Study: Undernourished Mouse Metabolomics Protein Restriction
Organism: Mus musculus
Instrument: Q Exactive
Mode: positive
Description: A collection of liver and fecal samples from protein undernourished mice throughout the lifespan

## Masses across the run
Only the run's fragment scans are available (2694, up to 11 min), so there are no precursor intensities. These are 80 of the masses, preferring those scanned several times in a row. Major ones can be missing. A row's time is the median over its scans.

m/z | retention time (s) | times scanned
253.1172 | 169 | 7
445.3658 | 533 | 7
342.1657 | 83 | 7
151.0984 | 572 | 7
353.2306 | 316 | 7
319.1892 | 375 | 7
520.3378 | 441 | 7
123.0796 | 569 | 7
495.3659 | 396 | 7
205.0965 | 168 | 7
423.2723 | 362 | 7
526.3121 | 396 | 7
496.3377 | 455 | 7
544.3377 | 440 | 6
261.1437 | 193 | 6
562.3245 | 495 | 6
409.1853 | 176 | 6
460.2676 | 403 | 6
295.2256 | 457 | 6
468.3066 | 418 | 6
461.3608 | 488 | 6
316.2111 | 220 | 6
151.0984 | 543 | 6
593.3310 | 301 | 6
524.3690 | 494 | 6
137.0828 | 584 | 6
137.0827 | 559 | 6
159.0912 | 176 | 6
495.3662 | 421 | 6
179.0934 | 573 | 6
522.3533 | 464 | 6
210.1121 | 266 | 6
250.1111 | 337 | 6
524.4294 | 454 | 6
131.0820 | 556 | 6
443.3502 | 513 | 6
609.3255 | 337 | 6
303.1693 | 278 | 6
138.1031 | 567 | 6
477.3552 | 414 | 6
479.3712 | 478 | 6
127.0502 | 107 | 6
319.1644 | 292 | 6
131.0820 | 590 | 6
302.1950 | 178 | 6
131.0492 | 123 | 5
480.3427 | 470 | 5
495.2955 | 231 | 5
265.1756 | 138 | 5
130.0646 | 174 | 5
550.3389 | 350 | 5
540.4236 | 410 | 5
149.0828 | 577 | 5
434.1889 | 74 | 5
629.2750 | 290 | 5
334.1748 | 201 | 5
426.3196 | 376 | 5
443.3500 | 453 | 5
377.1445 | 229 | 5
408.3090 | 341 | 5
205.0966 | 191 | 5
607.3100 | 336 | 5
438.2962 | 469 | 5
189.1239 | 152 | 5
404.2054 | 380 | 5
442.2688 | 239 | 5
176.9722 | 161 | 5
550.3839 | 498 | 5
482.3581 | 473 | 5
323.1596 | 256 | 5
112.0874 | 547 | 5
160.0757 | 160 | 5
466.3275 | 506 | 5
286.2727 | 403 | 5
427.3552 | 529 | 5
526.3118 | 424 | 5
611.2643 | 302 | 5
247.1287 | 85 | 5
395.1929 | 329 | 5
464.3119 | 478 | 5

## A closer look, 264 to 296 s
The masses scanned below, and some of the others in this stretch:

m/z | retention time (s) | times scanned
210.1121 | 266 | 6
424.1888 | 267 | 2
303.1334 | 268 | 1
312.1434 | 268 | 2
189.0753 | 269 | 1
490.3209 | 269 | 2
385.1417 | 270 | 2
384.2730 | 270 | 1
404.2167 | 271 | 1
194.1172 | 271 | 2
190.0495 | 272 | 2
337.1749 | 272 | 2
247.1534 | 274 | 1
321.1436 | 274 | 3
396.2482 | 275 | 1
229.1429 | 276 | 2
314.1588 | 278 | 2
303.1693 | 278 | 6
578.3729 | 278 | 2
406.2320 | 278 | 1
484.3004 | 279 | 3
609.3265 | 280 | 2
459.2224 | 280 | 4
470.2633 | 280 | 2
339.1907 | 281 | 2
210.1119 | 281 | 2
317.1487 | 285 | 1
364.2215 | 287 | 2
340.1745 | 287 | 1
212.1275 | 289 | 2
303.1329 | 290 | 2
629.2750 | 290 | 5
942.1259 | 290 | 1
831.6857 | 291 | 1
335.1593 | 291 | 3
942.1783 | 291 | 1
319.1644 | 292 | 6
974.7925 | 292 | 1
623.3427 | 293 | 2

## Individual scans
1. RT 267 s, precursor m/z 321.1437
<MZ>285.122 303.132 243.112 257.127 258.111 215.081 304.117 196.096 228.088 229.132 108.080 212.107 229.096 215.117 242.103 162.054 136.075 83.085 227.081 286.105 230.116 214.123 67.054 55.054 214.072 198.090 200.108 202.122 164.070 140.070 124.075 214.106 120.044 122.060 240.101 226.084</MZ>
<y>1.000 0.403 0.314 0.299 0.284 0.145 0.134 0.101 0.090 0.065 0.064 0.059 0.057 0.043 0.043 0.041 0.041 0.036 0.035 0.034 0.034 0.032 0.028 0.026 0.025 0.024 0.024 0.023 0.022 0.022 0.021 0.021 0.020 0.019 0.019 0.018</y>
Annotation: Tentative composition C16H21N2O5+. Estimated probability 0.59.
Fragment ions:
- 108.080: C7H10N+
- 136.075: C8H10NO+
- 162.054: C9H8NO2+
- 196.096: C10H14NO3+
- 212.107: C14H14NO+
- 215.081: C12H11N2O2+
- 215.117: C13H15N2O+
- 229.096: C13H13N2O2+
- 229.132: C14H17N2O+
- 243.112: C14H15N2O2+
- 257.127: C15H17N2O2+
- 258.111: C15H16NO3+
- 285.122: C16H17N2O3+
- 303.132: C16H19N2O4+
- 304.117: C16H18NO5+

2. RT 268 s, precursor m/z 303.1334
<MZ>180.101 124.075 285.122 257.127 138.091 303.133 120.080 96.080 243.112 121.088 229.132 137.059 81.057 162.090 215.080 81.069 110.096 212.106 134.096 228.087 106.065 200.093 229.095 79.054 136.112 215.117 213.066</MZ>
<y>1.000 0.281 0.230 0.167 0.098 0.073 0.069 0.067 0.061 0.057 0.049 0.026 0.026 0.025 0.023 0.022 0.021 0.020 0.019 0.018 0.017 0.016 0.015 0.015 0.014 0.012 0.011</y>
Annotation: Composition C16H19N2O4+; not identified further. Estimated probability 0.99.
Fragment ions:
- 96.080: C6H10N+
- 120.080: C8H10N+
- 124.075: C7H10NO+
- 138.091: C8H12NO+
- 180.101: C10H14NO2+
- 229.132: C14H17N2O+
- 243.112: C14H15N2O2+
- 257.127: C15H17N2O2+
- 285.122: C16H17N2O3+
- 303.133: precursor

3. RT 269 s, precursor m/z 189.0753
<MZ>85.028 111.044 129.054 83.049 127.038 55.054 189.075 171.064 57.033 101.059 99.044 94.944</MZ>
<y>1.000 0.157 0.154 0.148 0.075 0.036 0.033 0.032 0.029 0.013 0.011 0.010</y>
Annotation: Composition C8H13O5+; not identified further. Estimated probability 1.00.
Fragment ions:
- 83.049: C5H7O+
- 85.028: C4H5O2+
- 111.044: C6H7O2+
- 127.038: C6H7O3+
- 129.054: C6H9O3+
- 189.075: precursor

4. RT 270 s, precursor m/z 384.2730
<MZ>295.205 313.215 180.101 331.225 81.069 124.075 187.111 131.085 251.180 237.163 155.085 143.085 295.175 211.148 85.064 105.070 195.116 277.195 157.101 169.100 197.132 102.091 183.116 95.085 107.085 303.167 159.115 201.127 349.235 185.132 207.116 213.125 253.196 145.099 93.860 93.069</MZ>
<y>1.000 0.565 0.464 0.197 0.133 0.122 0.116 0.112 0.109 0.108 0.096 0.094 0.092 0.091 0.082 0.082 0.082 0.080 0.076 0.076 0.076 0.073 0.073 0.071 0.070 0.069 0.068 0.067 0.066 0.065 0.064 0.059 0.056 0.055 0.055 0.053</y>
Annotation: Tentative composition C21H38NO5+. Estimated probability 0.83.
Fragment ions:
- 81.069: C6H9+
- 85.064: C5H9O+
- 93.069: C7H9+
- 95.085: C7H11+
- 105.070: C8H9+
- 107.085: C8H11+
- 131.085: C10H11+
- 143.085: C11H11+
- 155.085: C12H11+
- 157.101: C12H13+
- 159.115: C12H15+
- 169.100: C13H13+
- 180.101: C10H14NO2+
- 183.116: C14H15+
- 185.132: C14H17+
- 187.111: C13H15O+
- 195.116: C15H15+
- 197.132: C15H17+
- 201.127: C14H17O+
- 207.116: C16H15+
- 211.148: C16H19+
- 237.163: C18H21+
- 251.180: C19H23+
- 253.196: C19H25+
- 295.205: C21H27O+
- 313.215: C21H29O2+
- 331.225: C21H31O3+
- 349.235: C21H33O4+

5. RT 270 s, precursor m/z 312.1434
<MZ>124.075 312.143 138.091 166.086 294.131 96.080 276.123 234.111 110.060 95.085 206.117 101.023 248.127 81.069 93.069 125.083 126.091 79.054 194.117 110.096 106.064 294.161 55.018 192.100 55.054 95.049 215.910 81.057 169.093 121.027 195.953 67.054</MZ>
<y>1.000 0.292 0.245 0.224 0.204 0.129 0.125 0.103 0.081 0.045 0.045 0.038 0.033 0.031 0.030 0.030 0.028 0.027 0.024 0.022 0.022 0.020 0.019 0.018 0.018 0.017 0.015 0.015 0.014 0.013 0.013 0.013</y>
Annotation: Composition C15H22NO6+; not identified further. Estimated probability 0.99.
Fragment ions:
- 95.085: C7H11+
- 96.080: C6H10N+
- 110.060: C6H8NO+
- 124.075: C7H10NO+
- 138.091: C8H12NO+
- 166.086: C9H12NO2+
- 206.117: C12H16NO2+
- 234.111: C13H16NO3+
- 276.123: C15H18NO4+
- 294.131: C15H20NO5+
- 312.143: precursor

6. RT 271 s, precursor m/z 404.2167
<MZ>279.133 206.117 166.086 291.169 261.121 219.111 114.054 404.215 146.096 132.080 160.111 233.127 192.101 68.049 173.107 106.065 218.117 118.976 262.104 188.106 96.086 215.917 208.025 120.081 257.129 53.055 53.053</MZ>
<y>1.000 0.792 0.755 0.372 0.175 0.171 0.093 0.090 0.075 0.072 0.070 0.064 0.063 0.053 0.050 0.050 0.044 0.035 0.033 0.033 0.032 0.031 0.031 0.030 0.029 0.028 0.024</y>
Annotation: Tentative formulas, best first: C21H30N3O5+, score 0.34. Small ions: 160.111 C11H14N+, 146.096 C10H12N+, 132.080 C9H10N+, 114.054 C5H8NO2+, 68.049 C4H6N+.

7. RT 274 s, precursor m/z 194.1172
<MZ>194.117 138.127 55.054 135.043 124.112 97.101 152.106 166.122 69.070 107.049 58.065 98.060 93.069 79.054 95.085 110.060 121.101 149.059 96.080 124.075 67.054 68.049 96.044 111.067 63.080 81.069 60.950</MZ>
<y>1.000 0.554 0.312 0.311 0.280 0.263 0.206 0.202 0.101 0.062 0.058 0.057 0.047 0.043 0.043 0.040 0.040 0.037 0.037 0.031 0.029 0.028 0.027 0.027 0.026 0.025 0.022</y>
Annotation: Composition C11H16NO2+; not identified further. Estimated probability 0.95.
Fragment ions:
- 55.054: C4H7+
- 58.065: C3H8N+
- 67.054: C5H7+
- 68.049: C4H6N+
- 69.070: C5H9+
- 79.054: C6H7+
- 81.069: C6H9+
- 93.069: C7H9+
- 95.085: C7H11+
- 96.044: C5H6NO+
- 96.080: C6H10N+
- 97.101: C7H13+
- 98.060: C5H8NO+
- 107.049: C7H7O+
- 110.060: C6H8NO+
- 121.101: C9H13+
- 124.075: C7H10NO+
- 124.112: C8H14N+
- 135.043: C8H7O2+
- 138.127: C9H16N+
- 149.059: C9H9O2+
- 152.106: C9H14NO+
- 166.122: C10H16NO+
- 194.117: precursor

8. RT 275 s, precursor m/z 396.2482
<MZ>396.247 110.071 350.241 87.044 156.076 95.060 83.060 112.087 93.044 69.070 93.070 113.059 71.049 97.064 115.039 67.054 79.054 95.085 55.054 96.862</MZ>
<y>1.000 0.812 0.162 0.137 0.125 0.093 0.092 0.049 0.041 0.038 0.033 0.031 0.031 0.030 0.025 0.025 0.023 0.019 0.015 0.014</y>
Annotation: Ion C20H34N3O5+, likely [M+H]+ of C20H33N3O5; structure open. Estimated probability 0.94. Likely class: Carboxylic acids and derivatives.
Candidates for C20H33N3O5 [M+H]+, with the chance of each:
- O=C(O)CCCCCCCCCCCCC(=O)NC(Cc1cnc[nH]1)C(=O)O (in silico): 20%
- not listed: 80%
Fragment ions:
- 69.070: C5H9+
- 83.060: C4H7N2+
- 87.044: C4H7O2+
- 93.044: C5H5N2+
- 93.070: C7H9+
- 95.060: C5H7N2+
- 110.071: C5H8N3+
- 112.087: C5H10N3+
- 156.076: C6H10N3O2+
- 350.241: C19H32N3O3+
- 396.247: precursor

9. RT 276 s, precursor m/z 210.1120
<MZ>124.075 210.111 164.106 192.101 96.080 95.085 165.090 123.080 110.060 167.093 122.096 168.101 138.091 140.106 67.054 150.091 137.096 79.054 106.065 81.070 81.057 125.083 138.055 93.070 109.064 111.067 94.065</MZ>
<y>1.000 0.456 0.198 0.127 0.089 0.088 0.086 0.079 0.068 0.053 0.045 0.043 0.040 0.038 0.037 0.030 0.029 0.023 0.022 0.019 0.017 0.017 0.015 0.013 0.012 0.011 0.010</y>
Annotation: Ion C11H16NO3+, likely [M+H]+ of C11H15NO3; structure open. Estimated probability 0.79.
Fragment ions:
- 95.085: C7H11+
- 96.080: C6H10N+
- 110.060: C6H8NO+
- 122.096: C8H12N+
- 123.080: C8H11O+
- 124.075: C7H10NO+
- 164.106: C10H14NO+
- 165.090: C10H13O2+
- 168.101: C9H14NO2+
- 192.101: C11H14NO2+
- 210.111: precursor

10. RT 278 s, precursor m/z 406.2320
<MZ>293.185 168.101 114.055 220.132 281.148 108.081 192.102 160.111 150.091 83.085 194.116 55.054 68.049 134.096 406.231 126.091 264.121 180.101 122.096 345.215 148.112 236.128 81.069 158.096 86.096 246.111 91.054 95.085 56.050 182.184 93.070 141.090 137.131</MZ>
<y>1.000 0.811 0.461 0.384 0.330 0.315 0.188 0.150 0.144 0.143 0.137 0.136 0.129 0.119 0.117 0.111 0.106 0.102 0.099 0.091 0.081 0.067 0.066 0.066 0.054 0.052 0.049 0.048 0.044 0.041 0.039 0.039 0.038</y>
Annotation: Ion C21H32N3O5+, likely [M+H]+ of C21H31N3O5; structure open. Estimated probability 0.77.
Fragment ions:
- 55.054: C4H7+
- 56.050: C3H6N+
- 68.049: C4H6N+
- 81.069: C6H9+
- 83.085: C6H11+
- 86.096: C5H12N+
- 91.054: C7H7+
- 95.085: C7H11+
- 108.081: C7H10N+
- 114.055: C5H8NO2+
- 122.096: C8H12N+
- 126.091: C7H12NO+
- 134.096: C9H12N+
- 148.112: C10H14N+
- 150.091: C9H12NO+
- 158.096: C11H12N+
- 160.111: C11H14N+
- 168.101: C9H14NO2+
- 180.101: C10H14NO2+
- 192.102: C11H14NO2+
- 194.116: C11H16NO2+
- 220.132: C13H18NO2+
- 236.128: C13H18NO3+
- 246.111: C14H16NO3+
- 264.121: C14H18NO4+
- 281.148: C14H21N2O4+
- 293.185: C16H25N2O3+
- 345.215: C20H29N2O3+
- 406.231: precursor

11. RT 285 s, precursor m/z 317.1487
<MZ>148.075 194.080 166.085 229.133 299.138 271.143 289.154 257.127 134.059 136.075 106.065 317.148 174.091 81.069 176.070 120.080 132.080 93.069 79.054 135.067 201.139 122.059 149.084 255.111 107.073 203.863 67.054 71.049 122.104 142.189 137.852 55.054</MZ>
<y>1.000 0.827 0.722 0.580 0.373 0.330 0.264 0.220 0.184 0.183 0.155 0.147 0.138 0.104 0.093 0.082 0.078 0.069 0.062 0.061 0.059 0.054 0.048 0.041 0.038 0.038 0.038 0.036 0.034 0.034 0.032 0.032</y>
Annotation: Ion C17H21N2O4+, likely [M+H]+ of C17H20N2O4; structure open. Estimated probability 0.83.
Candidates for C17H20N2O4 [M+H]+, with the chance of each:
- Cc1c(C=O)[nH]c(Cc2[nH]c(C=O)c(C)c2CCC(=O)O)c1C (in silico): 13%
- Cc1c(C=O)[nH]c(Cc2[nH]c(C=O)c(CCC(=O)O)c2C)c1C (in silico): 3%
- not listed: 84%
Fragment ions:
- 79.054: C6H7+
- 81.069: C6H9+
- 93.069: C7H9+
- 106.065: C7H8N+
- 120.080: C8H10N+
- 122.059: C7H8NO+
- 132.080: C9H10N+
- 134.059: C8H8NO+
- 136.075: C8H10NO+
- 148.075: C9H10NO+
- 166.085: C9H12NO2+
- 174.091: C11H12NO+
- 176.070: C10H10NO2+
- 194.080: C10H12NO3+
- 201.139: C13H17N2+
- 229.133: C14H17N2O+
- 255.111: C15H15N2O2+
- 257.127: C15H17N2O2+
- 271.143: C16H19N2O2+
- 289.154: C16H21N2O3+
- 299.138: C17H19N2O3+
- 317.148: precursor

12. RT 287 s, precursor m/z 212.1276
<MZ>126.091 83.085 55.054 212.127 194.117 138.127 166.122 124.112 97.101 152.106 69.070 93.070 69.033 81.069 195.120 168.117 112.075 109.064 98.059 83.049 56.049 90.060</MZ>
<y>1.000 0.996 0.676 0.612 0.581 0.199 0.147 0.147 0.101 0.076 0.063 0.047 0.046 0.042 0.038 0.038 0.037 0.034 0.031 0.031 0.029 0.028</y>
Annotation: Composition C11H18NO3+; not identified further. Estimated probability 1.00.
Fragment ions:
- 55.054: C4H7+
- 69.033: C4H5O+
- 69.070: C5H9+
- 81.069: C6H9+
- 83.085: C6H11+
- 93.070: C7H9+
- 97.101: C7H13+
- 124.112: C8H14N+
- 126.091: C7H12NO+
- 138.127: C9H16N+
- 152.106: C9H14NO+
- 166.122: C10H16NO+
- 194.117: C11H16NO2+
- 212.127: precursor

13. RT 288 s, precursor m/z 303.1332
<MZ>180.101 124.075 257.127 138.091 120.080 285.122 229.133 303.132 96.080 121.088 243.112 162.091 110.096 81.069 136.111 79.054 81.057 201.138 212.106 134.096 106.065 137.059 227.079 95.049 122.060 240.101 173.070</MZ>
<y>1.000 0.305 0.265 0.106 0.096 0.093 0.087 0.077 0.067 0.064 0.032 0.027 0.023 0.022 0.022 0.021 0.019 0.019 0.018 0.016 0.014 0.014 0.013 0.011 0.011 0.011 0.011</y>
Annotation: Composition C16H19N2O4+; not identified further. Estimated probability 0.99.
Fragment ions:
- 96.080: C6H10N+
- 120.080: C8H10N+
- 124.075: C7H10NO+
- 138.091: C8H12NO+
- 180.101: C10H14NO2+
- 229.133: C14H17N2O+
- 257.127: C15H17N2O2+
- 285.122: C16H17N2O3+
- 303.132: precursor

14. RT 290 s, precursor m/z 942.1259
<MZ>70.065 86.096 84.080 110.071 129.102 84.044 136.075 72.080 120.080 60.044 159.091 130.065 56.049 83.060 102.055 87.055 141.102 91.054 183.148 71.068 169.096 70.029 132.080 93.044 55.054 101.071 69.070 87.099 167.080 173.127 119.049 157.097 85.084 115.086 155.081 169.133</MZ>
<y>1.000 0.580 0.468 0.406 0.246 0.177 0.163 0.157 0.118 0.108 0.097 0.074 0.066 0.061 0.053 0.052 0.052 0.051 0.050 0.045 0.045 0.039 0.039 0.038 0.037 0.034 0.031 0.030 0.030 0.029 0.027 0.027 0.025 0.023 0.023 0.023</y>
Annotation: Small ions: 159.091 C10H11N2+, 130.065 C9H8N+, 120.080 C8H10N+, 102.055 C4H8NO2+, 91.054 C7H7+, 87.055 C3H7N2O+, 86.096 C5H12N+, 84.080 C5H10N+, 84.044 C4H6NO+, 83.060 C4H7N2+, 72.080 C4H10N+, 70.065 C4H8N+, 60.044 C2H6NO+, 56.049 C3H6N+. Possible markers: 86.096 (leucine or isoleucine immonium), 84.080 (lysine or pipecolate immonium), 84.044 (glutamate or glutamine fragment).

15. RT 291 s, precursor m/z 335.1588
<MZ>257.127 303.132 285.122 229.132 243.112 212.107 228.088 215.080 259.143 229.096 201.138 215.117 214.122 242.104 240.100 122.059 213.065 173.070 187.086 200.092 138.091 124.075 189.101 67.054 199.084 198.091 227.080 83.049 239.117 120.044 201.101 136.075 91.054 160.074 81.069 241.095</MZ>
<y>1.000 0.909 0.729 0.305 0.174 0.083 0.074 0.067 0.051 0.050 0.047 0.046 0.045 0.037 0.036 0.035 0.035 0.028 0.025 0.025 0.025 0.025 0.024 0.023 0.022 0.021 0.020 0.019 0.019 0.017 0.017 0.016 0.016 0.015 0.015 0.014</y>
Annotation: Ion C17H23N2O5+, likely [M+H]+ of C17H22N2O5; structure open. Estimated probability 0.98.
Fragment ions:
- 201.138: C13H17N2+
- 212.107: C14H14NO+
- 214.122: C14H16NO+
- 215.080: C12H11N2O2+
- 215.117: C13H15N2O+
- 229.096: C13H13N2O2+
- 229.132: C14H17N2O+
- 243.112: C14H15N2O2+
- 257.127: C15H17N2O2+
- 259.143: C15H19N2O2+
- 285.122: C16H17N2O3+
- 303.132: C16H19N2O4+

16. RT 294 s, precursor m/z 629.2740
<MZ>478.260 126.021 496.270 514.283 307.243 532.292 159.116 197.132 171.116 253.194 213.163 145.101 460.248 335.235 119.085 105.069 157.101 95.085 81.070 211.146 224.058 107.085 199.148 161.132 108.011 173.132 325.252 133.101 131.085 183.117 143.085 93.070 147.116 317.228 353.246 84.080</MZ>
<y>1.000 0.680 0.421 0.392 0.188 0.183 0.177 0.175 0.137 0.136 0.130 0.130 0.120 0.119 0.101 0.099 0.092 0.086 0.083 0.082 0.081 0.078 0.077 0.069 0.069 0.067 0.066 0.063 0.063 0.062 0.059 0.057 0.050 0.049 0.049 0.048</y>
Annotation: Ion C26H49N2O11S2+, likely [M+NH4]+ of C26H45NO11S2; structure open. Estimated probability 0.92. Likely class: Steroids and steroid derivatives.
Fragment ions:
- 81.070: C6H9+
- 84.080: C5H10N+
- 93.070: C7H9+
- 95.085: C7H11+
- 105.069: C8H9+
- 107.085: C8H11+
- 108.011: C2H6NO2S+
- 119.085: C9H11+
- 126.021: C2H8NO3S+
- 131.085: C10H11+
- 133.101: C10H13+
- 143.085: C11H11+
- 145.101: C11H13+
- 147.116: C11H15+
- 157.101: C12H13+
- 159.116: C12H15+
- 161.132: C12H17+
- 171.116: C13H15+
- 173.132: C13H17+
- 183.117: C14H15+
- 197.132: C15H17+
- 199.148: C15H19+
- 213.163: C16H21+
- 224.058: C7H14NO5S+
- 253.194: C19H25+
- 307.243: C20H35S+
- 317.228: C21H33S+
- 325.252: C23H33O+
- 460.248: C23H40O7S+•
- 478.260: C22H40NO10+
- 514.283: C23H48NO7S2+
- 532.292: C26H46NO8S+

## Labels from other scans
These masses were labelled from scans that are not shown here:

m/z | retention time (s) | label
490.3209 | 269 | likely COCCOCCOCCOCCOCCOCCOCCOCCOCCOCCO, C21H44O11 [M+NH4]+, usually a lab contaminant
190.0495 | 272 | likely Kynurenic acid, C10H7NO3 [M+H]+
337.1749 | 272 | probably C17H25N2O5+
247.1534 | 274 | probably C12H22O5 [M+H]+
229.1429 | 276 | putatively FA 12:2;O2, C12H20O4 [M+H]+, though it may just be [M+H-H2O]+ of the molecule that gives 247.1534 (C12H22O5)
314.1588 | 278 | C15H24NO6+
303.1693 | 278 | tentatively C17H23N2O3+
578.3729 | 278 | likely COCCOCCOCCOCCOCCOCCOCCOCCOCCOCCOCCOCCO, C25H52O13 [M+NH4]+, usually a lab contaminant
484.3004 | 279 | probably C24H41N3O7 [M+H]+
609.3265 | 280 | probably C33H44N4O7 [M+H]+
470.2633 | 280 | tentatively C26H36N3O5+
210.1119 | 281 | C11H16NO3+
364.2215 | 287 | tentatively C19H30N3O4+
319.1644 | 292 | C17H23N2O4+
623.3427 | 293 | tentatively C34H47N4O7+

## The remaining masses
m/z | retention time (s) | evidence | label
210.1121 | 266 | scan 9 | probably C11H15NO3 [M+H]+
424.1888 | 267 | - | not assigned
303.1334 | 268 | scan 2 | C16H19N2O4+
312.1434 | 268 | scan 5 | C15H22NO6+
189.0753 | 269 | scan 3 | C8H13O5+
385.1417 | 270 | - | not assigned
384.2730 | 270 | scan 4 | tentatively C21H38NO5+
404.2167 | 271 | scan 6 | not assigned
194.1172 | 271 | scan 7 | C11H16NO2+
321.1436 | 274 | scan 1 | tentatively C16H21N2O5+
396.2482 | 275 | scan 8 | probably C20H33N3O5 [M+H]+
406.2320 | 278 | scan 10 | probably C21H31N3O5 [M+H]+
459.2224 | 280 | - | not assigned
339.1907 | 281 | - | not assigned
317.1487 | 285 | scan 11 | probably C17H20N2O4 [M+H]+
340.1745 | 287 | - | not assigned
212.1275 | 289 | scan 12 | C11H18NO3+
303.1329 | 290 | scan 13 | C16H19N2O4+
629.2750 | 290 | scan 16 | probably C26H45NO11S2 [M+NH4]+
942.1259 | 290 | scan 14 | not assigned
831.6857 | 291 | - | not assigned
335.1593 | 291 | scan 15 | probably C17H22N2O5 [M+H]+
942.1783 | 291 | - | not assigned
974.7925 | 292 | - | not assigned